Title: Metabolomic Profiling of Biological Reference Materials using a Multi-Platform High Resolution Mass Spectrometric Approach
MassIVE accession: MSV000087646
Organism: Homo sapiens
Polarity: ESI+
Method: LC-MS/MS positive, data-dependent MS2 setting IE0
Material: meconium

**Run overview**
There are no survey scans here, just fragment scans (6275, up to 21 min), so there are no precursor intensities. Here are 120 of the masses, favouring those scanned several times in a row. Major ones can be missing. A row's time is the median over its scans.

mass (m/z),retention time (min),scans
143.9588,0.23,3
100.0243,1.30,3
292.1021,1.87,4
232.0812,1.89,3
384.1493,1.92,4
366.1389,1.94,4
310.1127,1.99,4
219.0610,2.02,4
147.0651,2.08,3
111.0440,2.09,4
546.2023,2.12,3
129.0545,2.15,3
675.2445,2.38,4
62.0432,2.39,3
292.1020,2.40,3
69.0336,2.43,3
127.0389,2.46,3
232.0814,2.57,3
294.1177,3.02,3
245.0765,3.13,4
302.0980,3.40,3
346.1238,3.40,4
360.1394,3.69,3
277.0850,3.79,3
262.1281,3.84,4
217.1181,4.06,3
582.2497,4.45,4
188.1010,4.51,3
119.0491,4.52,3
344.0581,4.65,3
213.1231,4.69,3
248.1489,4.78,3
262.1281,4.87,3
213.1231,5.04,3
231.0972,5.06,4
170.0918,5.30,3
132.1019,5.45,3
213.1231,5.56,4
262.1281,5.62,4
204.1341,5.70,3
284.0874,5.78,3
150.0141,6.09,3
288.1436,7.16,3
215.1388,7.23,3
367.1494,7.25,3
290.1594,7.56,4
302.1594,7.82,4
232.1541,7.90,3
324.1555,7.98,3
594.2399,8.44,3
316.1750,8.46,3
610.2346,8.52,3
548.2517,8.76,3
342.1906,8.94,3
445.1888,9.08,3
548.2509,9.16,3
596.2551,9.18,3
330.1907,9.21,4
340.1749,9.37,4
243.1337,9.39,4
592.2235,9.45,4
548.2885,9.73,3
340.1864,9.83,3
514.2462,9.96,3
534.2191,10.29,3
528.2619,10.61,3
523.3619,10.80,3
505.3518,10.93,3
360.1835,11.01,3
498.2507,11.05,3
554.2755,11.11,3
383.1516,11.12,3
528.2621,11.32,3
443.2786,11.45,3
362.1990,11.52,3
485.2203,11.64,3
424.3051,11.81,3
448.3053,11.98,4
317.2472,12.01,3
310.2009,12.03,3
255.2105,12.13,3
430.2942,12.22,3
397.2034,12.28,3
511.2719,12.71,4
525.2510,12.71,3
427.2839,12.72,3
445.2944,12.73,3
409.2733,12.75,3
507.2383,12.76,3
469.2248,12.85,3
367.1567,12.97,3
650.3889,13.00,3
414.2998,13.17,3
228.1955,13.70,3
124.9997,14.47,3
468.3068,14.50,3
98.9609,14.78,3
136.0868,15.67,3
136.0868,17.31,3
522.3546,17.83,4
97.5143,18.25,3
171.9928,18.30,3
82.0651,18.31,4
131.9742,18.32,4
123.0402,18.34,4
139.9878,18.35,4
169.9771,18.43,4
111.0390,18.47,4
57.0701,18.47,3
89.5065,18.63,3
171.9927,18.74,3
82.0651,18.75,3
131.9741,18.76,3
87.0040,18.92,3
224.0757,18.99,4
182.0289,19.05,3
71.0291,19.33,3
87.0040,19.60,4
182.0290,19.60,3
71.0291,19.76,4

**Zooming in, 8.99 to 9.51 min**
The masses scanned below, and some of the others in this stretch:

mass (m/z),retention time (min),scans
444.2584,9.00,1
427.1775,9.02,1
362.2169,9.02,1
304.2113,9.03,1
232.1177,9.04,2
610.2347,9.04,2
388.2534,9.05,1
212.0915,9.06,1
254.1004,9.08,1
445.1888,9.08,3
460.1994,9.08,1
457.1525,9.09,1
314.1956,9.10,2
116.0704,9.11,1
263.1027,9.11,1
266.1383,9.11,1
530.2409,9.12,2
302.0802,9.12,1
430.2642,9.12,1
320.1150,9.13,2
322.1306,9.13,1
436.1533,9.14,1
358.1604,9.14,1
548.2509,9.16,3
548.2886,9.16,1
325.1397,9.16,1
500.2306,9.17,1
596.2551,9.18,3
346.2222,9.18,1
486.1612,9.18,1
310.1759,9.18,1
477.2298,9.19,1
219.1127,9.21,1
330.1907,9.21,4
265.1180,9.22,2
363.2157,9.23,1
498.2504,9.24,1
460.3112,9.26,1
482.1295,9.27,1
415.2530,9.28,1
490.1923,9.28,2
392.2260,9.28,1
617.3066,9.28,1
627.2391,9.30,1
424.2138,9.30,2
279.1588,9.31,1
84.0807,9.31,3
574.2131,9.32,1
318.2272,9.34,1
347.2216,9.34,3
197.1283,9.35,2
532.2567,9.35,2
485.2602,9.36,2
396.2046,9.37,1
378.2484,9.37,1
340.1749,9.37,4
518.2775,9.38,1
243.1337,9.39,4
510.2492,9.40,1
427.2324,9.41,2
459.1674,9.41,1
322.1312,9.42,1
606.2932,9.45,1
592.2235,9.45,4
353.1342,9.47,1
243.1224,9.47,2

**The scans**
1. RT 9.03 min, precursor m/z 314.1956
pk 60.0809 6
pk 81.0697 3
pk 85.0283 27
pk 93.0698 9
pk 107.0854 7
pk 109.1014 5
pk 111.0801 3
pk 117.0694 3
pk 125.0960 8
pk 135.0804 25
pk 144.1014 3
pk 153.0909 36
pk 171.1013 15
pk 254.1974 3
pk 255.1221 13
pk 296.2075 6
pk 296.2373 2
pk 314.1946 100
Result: Fragments: 153.0909 C9H13O2+, 85.0283 C4H5O2+. Lipid: CAR 9:2;O (C16H27NO5, [M+H]+). Only the carbons, unsaturation and extra oxygens of the chain are known.

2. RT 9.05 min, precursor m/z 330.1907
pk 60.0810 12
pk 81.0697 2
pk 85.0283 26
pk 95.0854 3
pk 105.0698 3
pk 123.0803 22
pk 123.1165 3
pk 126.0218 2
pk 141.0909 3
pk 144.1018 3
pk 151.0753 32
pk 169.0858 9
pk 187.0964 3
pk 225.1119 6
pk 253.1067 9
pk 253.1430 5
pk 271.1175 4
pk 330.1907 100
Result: [M+H]+ of CAR 9:2;O2, C16H27NO6 (rule-based lipid annotation). The places of the oxygens and of any double bond are not determined.

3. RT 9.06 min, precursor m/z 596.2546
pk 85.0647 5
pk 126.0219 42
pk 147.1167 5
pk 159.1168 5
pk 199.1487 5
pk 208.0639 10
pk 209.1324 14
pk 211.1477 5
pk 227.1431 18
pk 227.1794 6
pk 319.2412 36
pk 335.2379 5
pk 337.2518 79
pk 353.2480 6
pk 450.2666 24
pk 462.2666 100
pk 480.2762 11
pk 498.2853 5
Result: Fragment formulas: 337.2518 C24H33O+, 126.0219 C2H8NO3S+. Composition C26H46NO10S2+; not identified further.

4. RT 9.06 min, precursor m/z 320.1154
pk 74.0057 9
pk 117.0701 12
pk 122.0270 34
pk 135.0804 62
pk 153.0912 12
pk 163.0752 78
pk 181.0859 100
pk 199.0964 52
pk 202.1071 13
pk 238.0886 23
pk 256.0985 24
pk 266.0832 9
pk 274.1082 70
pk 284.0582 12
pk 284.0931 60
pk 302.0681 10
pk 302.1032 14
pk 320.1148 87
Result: Assigned product ions: 181.0859 C10H13O3+, 163.0752 C10H11O2+, 135.0804 C9H11O+. Ion C13H22NO6S+, likely [M+H]+ of C13H21NO6S; structure open.

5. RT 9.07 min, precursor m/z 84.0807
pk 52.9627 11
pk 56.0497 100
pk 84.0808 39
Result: Composition C5H10N+; not identified further. This scan alone may not settle the call.
Candidates for C5H9N [M+H]+, with the chance of each:
  0.11 Pentanenitrile, CCCCC#N
  0.04 2-Methylbutyronitrile, CCC(C)C#N
  0.85 none of these

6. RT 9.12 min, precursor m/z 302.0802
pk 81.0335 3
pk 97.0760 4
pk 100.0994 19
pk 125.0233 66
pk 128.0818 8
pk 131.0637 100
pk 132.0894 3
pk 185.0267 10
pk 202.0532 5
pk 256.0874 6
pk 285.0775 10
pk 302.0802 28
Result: Peaks explained: 131.0637 C5H11N2S+, 125.0233 C6H5O3+. [M+H]+ of C11H15N3O5S, probably CNC(=C[N+](=O)[O-])NCCSCc1ccc(C(=O)O)o1.
Candidates for C11H15N3O5S [M+H]+, with the chance of each:
  0.76 CNC(=C[N+](=O)[O-])NCCSCc1ccc(C(=O)O)o1
  0.24 none of these

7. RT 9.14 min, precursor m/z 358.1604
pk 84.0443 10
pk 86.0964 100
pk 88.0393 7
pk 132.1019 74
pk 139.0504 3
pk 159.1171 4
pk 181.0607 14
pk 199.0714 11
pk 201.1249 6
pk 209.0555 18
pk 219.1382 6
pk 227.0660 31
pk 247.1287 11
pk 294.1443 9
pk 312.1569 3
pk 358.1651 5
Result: Comes out with scan 1, and together they fit one molecule, C16H27NO5, as [M+H]+ there and [M+2Na-H]+ here. Without that clue: Assigned ions: 247.1287 C10H19N2O5+, 227.0660 C9H11N2O5+, 209.0555 C9H9N2O4+, 181.0607 C8H9N2O3+, 132.1019 C6H14NO2+, 86.0964 C5H12N+. Ion C15H24N3O7+, likely [M+H]+ of C15H23N3O7; structure open.

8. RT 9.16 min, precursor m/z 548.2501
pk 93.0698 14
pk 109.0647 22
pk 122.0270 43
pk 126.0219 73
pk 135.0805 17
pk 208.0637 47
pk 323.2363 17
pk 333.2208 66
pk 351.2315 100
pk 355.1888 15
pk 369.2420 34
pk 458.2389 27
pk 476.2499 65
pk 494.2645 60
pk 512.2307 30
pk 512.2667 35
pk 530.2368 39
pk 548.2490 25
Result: Ion formula probably C25H42NO10S+. This scan alone may not settle the call.

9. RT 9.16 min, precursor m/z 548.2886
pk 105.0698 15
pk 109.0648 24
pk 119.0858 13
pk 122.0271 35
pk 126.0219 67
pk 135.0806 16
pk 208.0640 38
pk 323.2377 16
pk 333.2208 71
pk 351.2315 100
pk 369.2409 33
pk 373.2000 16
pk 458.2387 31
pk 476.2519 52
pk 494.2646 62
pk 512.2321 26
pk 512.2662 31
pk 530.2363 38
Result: Fragments: 351.2315 C24H31O2+, 333.2208 C24H29O+, 208.0640 C7H14NO4S+, 126.0219 C2H8NO3S+. Ion C26H46NO9S+, likely [M+H]+ of C26H45NO9S; structure open. Class: Steroids and steroid derivatives.

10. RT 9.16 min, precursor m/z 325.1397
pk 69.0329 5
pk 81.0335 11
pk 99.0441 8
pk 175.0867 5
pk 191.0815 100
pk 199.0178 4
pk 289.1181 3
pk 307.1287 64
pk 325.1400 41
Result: Assigned product ions: 307.1287 C15H19N2O5+, 191.0815 C10H11N2O2+. [M+H]+ of C15H20N2O6, probably Quinoxalinedione + 2Methyl +, Cc1cc2[nH]c(=O)c(=O)n(CC(O)C(O)C(O)CO)c2cc1C.
Candidates for C15H20N2O6 [M+H]+, with the chance of each:
  0.84 Quinoxalinedione + 2Methyl +, Cc1cc2[nH]c(=O)c(=O)n(CC(O)C(O)C(O)CO)c2cc1C
  0.16 none of these

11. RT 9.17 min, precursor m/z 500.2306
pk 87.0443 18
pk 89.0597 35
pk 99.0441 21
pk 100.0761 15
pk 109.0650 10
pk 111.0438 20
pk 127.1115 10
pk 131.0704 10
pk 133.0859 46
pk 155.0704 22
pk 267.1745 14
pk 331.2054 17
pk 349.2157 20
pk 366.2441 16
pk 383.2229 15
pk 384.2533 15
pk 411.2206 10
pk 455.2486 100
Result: By mass alone: 155.0704 C8H11O3+, 133.0859 C6H13O3+, 111.0438 C6H7O2+, 99.0441 C5H7O2+, 89.0597 C4H9O2+.

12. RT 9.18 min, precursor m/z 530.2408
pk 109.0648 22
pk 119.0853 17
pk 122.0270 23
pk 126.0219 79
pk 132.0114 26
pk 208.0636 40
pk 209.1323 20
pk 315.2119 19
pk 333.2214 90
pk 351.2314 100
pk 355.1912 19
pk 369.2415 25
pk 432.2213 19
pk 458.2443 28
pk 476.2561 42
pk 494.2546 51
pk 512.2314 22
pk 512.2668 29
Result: Candidate ion formulas, none certain: C25H40NO9S+, score 0.43. Losses from the precursor: H2O to 512.2314. By mass alone: 119.0853 C9H11+, 109.0648 C7H9O+.

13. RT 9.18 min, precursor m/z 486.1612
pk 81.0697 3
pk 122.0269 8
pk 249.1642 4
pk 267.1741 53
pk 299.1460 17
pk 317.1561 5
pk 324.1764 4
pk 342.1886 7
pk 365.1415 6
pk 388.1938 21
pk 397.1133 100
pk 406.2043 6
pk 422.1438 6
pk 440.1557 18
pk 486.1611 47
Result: Candidate ion formulas, none certain: C22H32NO7S2+, score 0.13. Losses from the precursor: CH2O2 to 440.1557.

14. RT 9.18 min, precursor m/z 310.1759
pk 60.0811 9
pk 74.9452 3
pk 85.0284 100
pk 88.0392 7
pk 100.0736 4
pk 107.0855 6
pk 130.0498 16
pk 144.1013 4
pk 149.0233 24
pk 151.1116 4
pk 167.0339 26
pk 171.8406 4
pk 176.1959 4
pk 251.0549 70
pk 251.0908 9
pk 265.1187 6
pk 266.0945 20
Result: Ion formula probably C15H24N3O4+. This ion alone may not settle the call.

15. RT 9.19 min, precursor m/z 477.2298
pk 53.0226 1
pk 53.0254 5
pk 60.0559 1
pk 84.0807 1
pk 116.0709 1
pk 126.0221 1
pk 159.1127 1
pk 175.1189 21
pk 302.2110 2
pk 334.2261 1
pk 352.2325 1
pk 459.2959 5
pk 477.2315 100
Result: Composition C20H38NaO11+; not identified further. This ion alone may not settle the call.

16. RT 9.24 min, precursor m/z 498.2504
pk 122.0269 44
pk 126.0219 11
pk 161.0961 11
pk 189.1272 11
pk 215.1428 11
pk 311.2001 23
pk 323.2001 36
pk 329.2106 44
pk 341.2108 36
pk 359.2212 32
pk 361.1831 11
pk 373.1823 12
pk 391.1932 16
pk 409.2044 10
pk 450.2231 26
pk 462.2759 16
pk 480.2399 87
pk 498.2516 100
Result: Candidate ion formulas, none certain: C25H40NO7S+, score 0.80. Under C25H40NO7S+: fragments: 480.2399 C25H38NO6S+, 329.2106 C21H29O3+, 122.0269 C3H8NO2S+. Losses from the precursor: H2O to 480.2399.

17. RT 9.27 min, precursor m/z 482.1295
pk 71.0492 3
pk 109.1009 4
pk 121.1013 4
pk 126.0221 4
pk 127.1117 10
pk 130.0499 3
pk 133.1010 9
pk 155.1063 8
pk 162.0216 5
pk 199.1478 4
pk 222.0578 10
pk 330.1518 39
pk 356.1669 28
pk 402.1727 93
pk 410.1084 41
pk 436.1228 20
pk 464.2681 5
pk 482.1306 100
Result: Candidate ion formulas, none certain: C22H28NO7S2+, score 0.66. Top candidate: [M+H]+ of C22H27NO7S2. Under C22H28NO7S2+: fragments: 410.1084 C19H24NO5S2+, 402.1727 C22H28NO4S+, 330.1518 C19H24NO2S+. Losses from the precursor: SO3 to 402.1727.

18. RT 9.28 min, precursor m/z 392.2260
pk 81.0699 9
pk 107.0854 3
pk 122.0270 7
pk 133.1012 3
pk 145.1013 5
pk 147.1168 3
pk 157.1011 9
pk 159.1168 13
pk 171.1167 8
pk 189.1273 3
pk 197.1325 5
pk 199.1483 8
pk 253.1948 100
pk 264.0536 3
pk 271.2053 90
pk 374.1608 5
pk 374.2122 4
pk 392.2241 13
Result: Peaks explained: 271.2053 C19H27O+, 253.1948 C19H25+, 199.1483 C15H19+, 159.1168 C12H15+, 157.1011 C12H13+, 81.0699 C6H9+. Ion formula probably C22H34NO3S+.

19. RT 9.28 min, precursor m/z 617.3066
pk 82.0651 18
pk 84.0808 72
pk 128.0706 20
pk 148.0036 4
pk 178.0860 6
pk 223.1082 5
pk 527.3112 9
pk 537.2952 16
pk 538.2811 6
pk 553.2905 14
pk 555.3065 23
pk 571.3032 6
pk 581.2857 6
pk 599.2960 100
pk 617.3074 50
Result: Peaks explained: 599.2960 C32H43N2O9+, 555.3065 C31H43N2O7+, 128.0706 C6H10NO2+, 84.0808 C5H10N+. Ion formula probably C32H45N2O10+.

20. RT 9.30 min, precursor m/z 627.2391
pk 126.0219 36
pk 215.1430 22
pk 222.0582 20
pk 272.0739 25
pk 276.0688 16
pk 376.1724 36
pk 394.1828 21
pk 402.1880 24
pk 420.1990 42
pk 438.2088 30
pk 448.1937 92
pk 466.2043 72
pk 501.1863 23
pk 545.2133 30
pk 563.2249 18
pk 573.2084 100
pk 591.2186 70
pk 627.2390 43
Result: Losses from the precursor: 2 H2O to 591.2186, 3 H2O to 573.2084, CH2O2 + H2O to 563.2249.

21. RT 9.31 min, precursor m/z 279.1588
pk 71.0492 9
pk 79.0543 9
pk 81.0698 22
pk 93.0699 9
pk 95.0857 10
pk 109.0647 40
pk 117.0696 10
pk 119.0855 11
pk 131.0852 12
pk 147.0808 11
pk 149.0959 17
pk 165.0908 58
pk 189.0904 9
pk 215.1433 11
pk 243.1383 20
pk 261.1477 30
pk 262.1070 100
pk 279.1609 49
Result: Fragment formulas: 261.1477 C16H21O3+, 243.1383 C16H19O2+, 165.0908 C10H13O2+, 149.0959 C10H13O+, 109.0647 C7H9O+, 81.0698 C6H9+. Ion C16H23O4+, likely [M+H]+ of C16H22O4; structure open.

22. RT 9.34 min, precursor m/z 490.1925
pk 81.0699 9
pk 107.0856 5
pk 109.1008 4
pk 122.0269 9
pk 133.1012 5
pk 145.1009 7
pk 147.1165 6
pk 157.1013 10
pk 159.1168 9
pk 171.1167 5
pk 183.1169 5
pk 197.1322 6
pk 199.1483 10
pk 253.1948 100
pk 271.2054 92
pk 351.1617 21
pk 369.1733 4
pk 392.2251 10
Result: Candidate ion formulas, none certain: C22H36NO7S2+, score 0.21. By mass alone: 159.1168 C12H15+, 157.1013 C12H13+, 147.1165 C11H15+, 145.1009 C11H13+, 81.0699 C6H9+.

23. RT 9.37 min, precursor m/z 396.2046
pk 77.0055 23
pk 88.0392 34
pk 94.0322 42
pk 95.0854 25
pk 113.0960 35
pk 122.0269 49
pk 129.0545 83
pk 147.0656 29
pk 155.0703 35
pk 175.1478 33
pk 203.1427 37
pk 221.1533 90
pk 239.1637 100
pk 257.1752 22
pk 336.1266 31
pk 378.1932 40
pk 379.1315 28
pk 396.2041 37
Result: Candidate ion formulas, none certain: C17H34NO7S+, score 0.49. Losses from the precursor: H2O to 378.1932. By mass alone: 155.0703 C8H11O3+, 129.0545 C6H9O3+, 113.0960 C7H13O+, 95.0854 C7H11+, 88.0392 C3H6NO2+.

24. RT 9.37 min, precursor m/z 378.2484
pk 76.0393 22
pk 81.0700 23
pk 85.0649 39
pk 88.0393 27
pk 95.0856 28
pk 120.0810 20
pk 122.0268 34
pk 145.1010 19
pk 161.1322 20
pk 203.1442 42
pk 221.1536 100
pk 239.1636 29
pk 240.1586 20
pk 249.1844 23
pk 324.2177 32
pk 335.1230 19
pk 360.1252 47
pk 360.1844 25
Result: Losses from the precursor: 3 H2O to 324.2177. By mass alone: 95.0856 C7H11+, 88.0393 C3H6NO2+, 85.0649 C5H9O+, 81.0700 C6H9+, 76.0393 C2H6NO2+.

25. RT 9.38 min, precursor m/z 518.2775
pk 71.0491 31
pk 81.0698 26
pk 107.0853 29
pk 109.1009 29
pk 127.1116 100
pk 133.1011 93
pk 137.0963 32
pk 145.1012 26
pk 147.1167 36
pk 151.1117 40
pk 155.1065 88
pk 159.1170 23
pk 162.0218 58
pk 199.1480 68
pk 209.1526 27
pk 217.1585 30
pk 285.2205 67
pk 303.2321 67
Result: By mass alone: 155.1065 C9H15O2+, 151.1117 C10H15O+, 147.1167 C11H15+, 133.1011 C10H13+, 127.1116 C8H15O+.

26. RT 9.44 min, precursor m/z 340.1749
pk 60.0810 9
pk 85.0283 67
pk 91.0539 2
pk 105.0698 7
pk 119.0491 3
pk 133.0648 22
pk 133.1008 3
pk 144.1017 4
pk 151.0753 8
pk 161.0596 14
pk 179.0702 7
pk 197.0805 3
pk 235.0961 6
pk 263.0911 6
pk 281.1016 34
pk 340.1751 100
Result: Assigned ions: 281.1016 C14H17O6+, 161.0596 C10H9O2+, 133.0648 C9H9O+, 85.0283 C4H5O2+. Composition C17H26NO6+; not identified further. Class: Fatty Acyls.

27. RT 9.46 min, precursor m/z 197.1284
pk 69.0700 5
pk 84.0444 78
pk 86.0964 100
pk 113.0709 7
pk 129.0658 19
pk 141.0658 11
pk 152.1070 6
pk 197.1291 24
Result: Fragments: 129.0658 C5H9N2O2+, 86.0964 C5H12N+, 84.0444 C4H6NO+. Composition C10H17N2O2+; not identified further.

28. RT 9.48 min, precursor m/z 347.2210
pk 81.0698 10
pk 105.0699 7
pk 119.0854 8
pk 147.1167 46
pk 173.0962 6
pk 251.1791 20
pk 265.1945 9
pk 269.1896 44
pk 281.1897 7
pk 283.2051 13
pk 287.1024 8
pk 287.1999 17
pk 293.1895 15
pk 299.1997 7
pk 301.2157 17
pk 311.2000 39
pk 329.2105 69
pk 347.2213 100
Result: Fragment formulas: 329.2105 C21H29O3+, 311.2000 C21H27O2+, 287.1999 C19H27O2+, 269.1896 C19H25O+, 251.1791 C19H23+, 147.1167 C11H15+. Composition C21H31O4+; not identified further.

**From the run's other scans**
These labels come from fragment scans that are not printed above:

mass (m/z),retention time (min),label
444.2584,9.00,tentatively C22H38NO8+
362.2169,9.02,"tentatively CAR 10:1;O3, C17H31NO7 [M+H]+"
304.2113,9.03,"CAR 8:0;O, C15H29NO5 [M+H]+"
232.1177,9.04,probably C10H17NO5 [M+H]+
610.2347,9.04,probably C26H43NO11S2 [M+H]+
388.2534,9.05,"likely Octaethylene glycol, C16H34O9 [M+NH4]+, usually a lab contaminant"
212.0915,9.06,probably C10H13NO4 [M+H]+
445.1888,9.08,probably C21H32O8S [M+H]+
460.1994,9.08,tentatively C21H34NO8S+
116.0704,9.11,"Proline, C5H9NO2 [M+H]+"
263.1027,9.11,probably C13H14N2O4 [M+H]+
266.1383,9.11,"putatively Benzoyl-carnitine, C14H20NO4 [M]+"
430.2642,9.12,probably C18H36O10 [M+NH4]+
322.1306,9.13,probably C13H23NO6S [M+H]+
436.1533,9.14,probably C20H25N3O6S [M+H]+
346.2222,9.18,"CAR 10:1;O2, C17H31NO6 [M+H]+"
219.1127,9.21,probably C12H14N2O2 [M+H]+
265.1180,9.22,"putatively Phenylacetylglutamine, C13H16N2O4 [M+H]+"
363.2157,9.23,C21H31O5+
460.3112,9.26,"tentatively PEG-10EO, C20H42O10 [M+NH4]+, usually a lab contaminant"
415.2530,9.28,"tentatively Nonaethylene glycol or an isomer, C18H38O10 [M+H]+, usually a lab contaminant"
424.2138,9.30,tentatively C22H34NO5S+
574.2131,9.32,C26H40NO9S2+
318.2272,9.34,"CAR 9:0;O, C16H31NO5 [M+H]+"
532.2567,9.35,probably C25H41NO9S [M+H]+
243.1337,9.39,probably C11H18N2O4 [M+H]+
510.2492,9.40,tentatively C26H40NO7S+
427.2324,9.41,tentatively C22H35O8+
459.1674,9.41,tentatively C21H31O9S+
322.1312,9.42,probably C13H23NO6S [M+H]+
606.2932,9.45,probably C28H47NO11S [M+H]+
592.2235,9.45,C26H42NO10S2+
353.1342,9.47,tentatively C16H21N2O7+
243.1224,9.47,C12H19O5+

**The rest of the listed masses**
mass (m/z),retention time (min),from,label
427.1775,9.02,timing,probably [M+H-H2O]+ of the molecule that gives 445.1888 (C21H32O8S)
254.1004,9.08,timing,probably [M+Na]+ of the molecule that gives 232.1177 (C10H17NO5)
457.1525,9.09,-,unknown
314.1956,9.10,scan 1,"CAR 9:2;O, C16H27NO5 [M+H]+"
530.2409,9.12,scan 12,unknown
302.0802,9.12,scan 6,"likely CNC(=C[N+](=O)[O-])NCCSCc1ccc(C(=O)O)o1, C11H15N3O5S [M+H]+"
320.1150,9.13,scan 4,probably C13H21NO6S [M+H]+
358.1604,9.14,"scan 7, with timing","probably C15H23N3O7 [M+H]+, though it may just be [M+2Na-H]+ of the molecule that gives 314.1956 (CAR 9:2;O)"
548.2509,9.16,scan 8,tentatively C25H42NO10S+
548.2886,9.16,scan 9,probably C26H45NO9S [M+H]+
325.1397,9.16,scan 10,"likely Quinoxalinedione + 2Methyl +, C15H20N2O6 [M+H]+"
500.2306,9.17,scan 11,unknown
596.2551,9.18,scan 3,C26H46NO10S2+
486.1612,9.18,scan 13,unknown
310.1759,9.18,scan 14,tentatively C15H24N3O4+
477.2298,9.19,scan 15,probably C20H38NaO11+
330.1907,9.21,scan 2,"CAR 9:2;O2, C16H27NO6 [M+H]+"
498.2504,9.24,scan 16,unknown
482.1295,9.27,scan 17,unknown
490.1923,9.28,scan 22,unknown
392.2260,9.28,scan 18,tentatively C22H34NO3S+
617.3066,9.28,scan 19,tentatively C32H45N2O10+
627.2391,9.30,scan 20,unknown
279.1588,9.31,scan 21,probably C16H22O4 [M+H]+
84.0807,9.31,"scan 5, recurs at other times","probably C5H10N+ (perhaps background, or a peak's tail)"
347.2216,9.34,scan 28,C21H31O4+
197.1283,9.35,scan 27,C10H17N2O2+
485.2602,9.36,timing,probably [2M+H]+ of the molecule that gives 243.1337 (C11H18N2O4)
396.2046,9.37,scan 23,unknown
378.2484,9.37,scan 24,unknown
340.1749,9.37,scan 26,C17H26NO6+
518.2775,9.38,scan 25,unknown

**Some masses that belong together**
- At 9.04 min, 2 masses probably come from one molecule, C10H17NO5: 232.1177 [M+H]+ and 254.1004 [M+Na]+.
- At 9.08 min, 2 masses probably come from one molecule, C21H32O8S: 445.1888 [M+H]+ and 427.1775 [M+H-H2O]+.
- At 9.39 min, 2 masses probably come from one molecule, C11H18N2O4: 243.1337 [M+H]+ and 485.2602 [2M+H]+.